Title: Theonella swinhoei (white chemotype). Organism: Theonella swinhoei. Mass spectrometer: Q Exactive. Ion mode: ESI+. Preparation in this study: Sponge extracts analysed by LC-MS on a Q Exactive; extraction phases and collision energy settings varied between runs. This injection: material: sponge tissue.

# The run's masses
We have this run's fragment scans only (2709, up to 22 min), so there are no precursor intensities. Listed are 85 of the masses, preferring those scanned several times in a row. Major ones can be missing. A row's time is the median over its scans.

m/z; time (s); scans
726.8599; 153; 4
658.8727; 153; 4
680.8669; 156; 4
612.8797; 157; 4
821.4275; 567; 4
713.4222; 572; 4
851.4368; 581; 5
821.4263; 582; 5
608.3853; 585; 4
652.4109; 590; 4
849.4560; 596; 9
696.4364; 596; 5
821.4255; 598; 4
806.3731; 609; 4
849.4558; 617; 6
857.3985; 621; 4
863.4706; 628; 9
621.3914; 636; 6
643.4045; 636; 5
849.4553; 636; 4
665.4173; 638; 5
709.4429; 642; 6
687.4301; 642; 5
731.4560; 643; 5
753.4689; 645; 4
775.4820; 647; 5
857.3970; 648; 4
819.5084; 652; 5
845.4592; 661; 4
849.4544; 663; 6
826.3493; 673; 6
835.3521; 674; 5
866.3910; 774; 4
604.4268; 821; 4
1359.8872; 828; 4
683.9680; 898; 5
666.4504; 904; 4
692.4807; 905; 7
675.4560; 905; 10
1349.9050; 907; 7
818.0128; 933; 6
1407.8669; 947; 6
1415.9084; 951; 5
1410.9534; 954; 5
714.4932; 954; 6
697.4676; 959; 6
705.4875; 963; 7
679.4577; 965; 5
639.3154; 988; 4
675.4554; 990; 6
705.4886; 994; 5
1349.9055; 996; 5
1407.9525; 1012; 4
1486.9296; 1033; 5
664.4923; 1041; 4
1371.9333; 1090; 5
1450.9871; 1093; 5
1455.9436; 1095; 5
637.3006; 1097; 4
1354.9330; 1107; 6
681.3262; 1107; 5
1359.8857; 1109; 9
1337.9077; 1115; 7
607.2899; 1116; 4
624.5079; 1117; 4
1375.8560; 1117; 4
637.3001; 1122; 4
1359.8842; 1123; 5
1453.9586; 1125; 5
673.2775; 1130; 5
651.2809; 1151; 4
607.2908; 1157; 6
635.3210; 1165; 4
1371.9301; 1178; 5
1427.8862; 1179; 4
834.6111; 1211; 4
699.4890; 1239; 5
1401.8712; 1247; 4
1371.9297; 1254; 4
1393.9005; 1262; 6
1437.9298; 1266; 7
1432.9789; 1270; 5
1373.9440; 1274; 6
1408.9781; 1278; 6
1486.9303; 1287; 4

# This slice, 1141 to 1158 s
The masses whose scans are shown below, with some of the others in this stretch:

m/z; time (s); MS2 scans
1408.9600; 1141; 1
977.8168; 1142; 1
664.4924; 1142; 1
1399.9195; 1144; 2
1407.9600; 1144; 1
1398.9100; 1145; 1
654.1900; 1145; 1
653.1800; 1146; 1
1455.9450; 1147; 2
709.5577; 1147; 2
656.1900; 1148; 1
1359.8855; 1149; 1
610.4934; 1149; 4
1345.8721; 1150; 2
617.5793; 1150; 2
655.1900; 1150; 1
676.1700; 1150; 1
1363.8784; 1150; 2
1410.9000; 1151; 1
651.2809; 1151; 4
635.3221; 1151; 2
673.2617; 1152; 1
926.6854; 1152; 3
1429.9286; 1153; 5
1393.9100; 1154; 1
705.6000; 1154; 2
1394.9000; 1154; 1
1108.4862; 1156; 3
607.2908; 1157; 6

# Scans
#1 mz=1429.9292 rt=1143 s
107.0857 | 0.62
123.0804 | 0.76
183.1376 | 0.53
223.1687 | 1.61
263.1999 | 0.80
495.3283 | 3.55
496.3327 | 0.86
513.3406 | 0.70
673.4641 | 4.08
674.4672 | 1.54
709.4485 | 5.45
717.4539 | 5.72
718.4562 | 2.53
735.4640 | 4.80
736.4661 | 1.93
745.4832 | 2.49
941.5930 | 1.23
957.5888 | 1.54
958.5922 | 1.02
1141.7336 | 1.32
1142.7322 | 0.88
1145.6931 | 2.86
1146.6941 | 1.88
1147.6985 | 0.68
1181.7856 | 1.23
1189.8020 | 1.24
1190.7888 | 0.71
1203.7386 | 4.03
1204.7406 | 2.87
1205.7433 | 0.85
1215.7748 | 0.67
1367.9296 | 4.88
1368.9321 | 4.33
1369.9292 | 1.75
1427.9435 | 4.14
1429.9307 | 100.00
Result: Ion formula probably C78H134NaO21+. Another ion of the same compound would help confirm this.

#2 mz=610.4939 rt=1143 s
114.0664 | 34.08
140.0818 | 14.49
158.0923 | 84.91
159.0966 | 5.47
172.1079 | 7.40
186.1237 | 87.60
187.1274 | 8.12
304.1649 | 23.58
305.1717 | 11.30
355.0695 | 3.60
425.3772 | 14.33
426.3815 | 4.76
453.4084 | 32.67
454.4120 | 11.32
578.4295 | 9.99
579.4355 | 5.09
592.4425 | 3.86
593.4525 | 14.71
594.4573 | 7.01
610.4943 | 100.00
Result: Low-mass fragments fit 140.0818 C6H10N3O+, 114.0664 C4H8N3O+.

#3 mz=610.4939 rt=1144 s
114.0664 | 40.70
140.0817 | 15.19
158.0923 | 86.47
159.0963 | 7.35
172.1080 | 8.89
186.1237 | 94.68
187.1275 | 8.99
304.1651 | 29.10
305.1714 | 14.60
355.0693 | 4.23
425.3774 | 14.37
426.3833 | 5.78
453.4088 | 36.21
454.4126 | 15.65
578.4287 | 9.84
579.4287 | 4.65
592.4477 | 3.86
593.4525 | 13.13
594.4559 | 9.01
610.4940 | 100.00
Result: Low-mass fragments fit 172.1080 C7H14N3O2+, 140.0817 C6H10N3O+, 114.0664 C4H8N3O+.

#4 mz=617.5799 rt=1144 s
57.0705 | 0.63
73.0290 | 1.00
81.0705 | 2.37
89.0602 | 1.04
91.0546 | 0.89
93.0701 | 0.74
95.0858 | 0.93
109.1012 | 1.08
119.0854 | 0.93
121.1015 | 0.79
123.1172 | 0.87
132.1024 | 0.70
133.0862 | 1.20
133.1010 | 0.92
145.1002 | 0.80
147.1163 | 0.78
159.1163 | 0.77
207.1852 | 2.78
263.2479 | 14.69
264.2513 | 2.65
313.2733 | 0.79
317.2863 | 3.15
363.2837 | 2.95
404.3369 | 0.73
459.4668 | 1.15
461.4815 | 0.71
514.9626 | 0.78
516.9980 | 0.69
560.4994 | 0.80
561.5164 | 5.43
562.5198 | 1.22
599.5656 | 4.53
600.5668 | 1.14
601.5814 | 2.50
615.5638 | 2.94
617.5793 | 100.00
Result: Low-mass fragments fit 133.1010 C10H13+, 123.1172 C9H15+, 121.1015 C9H13+, 119.0854 C9H11+, 109.1012 C8H13+, 95.0858 C7H11+, 93.0701 C7H9+, 91.0546 C7H7+, 89.0602 C4H9O2+, 81.0705 C6H9+, 73.0290 C3H5O2+.

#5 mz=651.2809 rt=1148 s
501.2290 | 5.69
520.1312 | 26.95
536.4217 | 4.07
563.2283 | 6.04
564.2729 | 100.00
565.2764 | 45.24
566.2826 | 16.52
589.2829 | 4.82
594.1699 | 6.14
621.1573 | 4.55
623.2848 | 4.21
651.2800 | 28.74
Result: Tentative formulas, best first: C32H42F3N4O5S+ 0.11.

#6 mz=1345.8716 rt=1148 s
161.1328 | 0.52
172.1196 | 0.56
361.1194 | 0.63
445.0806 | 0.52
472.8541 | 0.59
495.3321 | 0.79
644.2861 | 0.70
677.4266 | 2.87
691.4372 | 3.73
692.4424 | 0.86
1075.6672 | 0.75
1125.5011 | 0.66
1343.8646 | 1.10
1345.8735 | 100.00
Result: Ion formula probably C73H126NaO20+. This scan alone may not settle the call.

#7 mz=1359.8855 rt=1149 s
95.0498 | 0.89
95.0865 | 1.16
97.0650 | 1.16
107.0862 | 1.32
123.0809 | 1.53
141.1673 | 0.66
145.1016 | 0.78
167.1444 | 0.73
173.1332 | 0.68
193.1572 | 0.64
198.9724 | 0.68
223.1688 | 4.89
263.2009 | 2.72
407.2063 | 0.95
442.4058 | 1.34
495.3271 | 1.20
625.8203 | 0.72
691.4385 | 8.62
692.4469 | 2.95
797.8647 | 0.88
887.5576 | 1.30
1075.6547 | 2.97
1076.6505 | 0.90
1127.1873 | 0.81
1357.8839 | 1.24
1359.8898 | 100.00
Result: Ion formula probably C74H128NaO20+. This scan alone may not settle the call.

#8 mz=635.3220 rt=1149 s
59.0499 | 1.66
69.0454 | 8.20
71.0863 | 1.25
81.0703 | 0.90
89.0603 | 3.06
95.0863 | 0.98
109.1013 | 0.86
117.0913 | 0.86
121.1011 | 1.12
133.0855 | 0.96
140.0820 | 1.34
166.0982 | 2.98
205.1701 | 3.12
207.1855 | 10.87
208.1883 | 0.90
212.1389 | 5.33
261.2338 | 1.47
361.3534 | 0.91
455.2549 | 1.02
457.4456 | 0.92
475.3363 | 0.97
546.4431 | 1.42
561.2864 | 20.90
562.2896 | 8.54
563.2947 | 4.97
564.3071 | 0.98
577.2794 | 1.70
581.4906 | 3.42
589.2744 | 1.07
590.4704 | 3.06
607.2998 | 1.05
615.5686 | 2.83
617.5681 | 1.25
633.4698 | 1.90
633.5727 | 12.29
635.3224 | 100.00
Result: Ion formula probably C38H43N4O5+. Confidence 0.60.
Peak assignments: 59.0499 C3H7O+ | 69.0454 C3H5N2+ | 71.0863 C5H11+ | 81.0703 C6H9+ | 95.0863 C7H11+ | 109.1013 C8H13+ | 117.0913 C6H13O2+ | 121.1011 C9H13+ | 140.0820 C6H10N3O+ | 166.0982 C8H12N3O+ | 205.1701 C13H21N2+ | 207.1855 C13H23N2+ | 261.2338 C17H29N2+ | 455.2549 C26H35N2O5+ | 475.3363 C36H43+ | 561.2864 C35H37N4O3+ | 563.2947 C36H39N2O4+ | 589.2744 C37H37N2O5+ | 635.3224 C38H43N4O5+ precursor

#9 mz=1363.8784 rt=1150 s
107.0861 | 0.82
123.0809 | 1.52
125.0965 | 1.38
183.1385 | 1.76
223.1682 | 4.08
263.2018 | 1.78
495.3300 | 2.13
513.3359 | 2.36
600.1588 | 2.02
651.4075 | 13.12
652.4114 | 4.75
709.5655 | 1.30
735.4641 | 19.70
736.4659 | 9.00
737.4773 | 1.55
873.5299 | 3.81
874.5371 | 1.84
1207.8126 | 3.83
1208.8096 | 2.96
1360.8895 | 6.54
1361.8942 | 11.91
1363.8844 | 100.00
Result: Low-mass fragments fit 125.0965 C8H13O+, 123.0809 C8H11O+.

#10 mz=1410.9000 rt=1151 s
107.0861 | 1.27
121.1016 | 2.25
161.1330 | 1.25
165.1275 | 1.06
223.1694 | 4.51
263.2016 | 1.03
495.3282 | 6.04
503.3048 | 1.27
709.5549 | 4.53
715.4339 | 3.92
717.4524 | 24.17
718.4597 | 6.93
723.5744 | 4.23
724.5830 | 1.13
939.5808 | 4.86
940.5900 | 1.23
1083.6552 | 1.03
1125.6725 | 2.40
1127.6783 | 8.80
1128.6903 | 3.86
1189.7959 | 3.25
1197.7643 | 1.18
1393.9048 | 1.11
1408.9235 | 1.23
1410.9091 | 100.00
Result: Low-mass fragments fit 161.1330 C12H17+, 121.1016 C9H13+, 107.0861 C8H11+.

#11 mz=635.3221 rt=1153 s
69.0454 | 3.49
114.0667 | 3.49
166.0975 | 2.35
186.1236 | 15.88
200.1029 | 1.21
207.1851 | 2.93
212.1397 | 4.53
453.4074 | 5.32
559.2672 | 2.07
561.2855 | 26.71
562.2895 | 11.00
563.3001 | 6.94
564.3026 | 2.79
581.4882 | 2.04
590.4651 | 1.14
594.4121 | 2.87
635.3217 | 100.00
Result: Low-mass fragments fit 166.0975 C8H12N3O+, 114.0667 C4H8N3O+, 69.0454 C3H5N2+.

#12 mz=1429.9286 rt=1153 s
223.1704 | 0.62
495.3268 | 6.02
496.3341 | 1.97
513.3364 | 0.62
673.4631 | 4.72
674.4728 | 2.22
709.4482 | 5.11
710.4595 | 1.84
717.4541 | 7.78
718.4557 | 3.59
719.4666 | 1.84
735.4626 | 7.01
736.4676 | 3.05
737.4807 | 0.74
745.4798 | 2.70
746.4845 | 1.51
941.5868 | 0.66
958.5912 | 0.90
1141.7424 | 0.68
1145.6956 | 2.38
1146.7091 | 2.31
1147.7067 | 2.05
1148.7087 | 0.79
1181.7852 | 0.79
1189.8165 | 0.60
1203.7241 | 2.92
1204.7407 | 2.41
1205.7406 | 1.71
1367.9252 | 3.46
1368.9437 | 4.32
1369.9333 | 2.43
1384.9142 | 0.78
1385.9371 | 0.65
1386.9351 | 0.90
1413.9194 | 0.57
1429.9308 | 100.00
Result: Ion formula probably C78H134NaO21+. Another ion of the same compound would help confirm this.

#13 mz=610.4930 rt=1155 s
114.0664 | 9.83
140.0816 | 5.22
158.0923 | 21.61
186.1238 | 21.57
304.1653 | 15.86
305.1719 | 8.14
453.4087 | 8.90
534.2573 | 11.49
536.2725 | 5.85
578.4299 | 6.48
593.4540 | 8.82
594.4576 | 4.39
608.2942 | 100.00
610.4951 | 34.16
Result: Low-mass fragments fit 158.0923 C6H12N3O2+, 114.0664 C4H8N3O+.

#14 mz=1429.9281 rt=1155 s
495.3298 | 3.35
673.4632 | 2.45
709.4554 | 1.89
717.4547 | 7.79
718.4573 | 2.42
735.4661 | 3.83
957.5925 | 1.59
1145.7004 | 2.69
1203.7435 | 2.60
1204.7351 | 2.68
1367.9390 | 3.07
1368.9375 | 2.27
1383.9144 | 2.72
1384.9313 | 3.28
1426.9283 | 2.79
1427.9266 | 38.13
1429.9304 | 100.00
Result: Ion formula probably C78H134NaO21+. Another ion of the same compound would help confirm this.

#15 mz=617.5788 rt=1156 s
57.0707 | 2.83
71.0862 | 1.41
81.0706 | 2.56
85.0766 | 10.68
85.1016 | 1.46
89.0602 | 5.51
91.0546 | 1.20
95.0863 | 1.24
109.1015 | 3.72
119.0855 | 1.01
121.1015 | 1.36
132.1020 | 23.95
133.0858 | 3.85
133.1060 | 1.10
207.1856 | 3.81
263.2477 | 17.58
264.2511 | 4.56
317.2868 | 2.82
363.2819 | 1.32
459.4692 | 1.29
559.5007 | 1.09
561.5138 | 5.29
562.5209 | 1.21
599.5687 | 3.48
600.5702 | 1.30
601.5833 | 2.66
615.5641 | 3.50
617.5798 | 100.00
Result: Low-mass fragments fit 121.1015 C9H13+, 109.1015 C8H13+, 95.0863 C7H11+, 89.0602 C4H9O2+, 85.1016 C6H13+, 85.0766 C4H9N2+, 81.0706 C6H9+, 71.0862 C5H11+, 57.0707 C4H9+. Often a marker: 89.0602 (polyethylene glycol unit); isomers are possible.

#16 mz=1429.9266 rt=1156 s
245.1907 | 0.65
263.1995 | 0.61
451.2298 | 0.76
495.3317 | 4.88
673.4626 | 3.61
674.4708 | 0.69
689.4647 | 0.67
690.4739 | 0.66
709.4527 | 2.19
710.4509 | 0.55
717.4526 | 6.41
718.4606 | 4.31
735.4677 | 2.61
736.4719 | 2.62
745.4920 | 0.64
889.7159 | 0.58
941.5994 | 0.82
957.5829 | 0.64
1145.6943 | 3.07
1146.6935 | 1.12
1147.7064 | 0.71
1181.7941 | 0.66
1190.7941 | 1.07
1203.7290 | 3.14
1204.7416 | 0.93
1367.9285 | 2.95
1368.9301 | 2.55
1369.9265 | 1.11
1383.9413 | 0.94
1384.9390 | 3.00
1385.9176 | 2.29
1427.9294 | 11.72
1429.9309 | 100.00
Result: Ion formula probably C78H134NaO21+. Another ion of the same compound would help confirm this.

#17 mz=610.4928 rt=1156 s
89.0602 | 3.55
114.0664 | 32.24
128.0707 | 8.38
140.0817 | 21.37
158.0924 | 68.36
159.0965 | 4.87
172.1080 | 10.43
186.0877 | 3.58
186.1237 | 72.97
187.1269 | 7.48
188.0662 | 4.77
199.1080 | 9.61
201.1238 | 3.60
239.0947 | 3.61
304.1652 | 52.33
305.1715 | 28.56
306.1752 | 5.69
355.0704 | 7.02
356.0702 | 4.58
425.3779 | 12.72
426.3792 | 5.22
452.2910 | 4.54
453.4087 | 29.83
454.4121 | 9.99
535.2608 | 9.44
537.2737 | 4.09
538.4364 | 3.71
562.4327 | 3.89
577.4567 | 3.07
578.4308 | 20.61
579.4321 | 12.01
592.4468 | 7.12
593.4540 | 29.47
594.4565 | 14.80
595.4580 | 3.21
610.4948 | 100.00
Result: Low-mass fragments fit 172.1080 C7H14N3O2+, 158.0924 C6H12N3O2+, 140.0817 C6H10N3O+, 114.0664 C4H8N3O+.

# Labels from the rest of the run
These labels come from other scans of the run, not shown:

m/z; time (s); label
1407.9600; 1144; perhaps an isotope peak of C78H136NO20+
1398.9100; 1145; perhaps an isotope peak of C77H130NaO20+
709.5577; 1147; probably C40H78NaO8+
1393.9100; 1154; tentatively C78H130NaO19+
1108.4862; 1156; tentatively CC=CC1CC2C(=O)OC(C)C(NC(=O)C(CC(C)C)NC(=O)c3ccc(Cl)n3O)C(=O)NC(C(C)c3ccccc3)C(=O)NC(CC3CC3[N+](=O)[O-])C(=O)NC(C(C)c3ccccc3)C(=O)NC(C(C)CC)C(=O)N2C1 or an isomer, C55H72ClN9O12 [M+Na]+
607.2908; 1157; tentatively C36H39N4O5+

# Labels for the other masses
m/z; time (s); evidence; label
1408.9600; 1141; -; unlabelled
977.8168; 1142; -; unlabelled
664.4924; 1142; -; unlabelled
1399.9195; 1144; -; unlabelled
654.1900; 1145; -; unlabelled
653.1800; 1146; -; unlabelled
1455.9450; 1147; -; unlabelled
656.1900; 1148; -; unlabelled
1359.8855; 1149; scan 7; tentatively C74H128NaO20+
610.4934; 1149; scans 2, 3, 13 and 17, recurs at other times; unlabelled (perhaps background, or a peak's tail)
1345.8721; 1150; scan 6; tentatively C73H126NaO20+
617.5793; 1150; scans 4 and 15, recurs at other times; unlabelled (perhaps background, or a peak's tail)
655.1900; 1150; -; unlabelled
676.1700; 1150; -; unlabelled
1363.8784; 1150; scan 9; unlabelled
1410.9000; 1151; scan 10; unlabelled
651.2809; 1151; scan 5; unlabelled
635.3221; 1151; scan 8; tentatively C38H43N4O5+
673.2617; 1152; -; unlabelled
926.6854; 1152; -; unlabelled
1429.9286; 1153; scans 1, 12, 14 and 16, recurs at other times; tentatively C78H134NaO21+ (perhaps background, or a peak's tail)
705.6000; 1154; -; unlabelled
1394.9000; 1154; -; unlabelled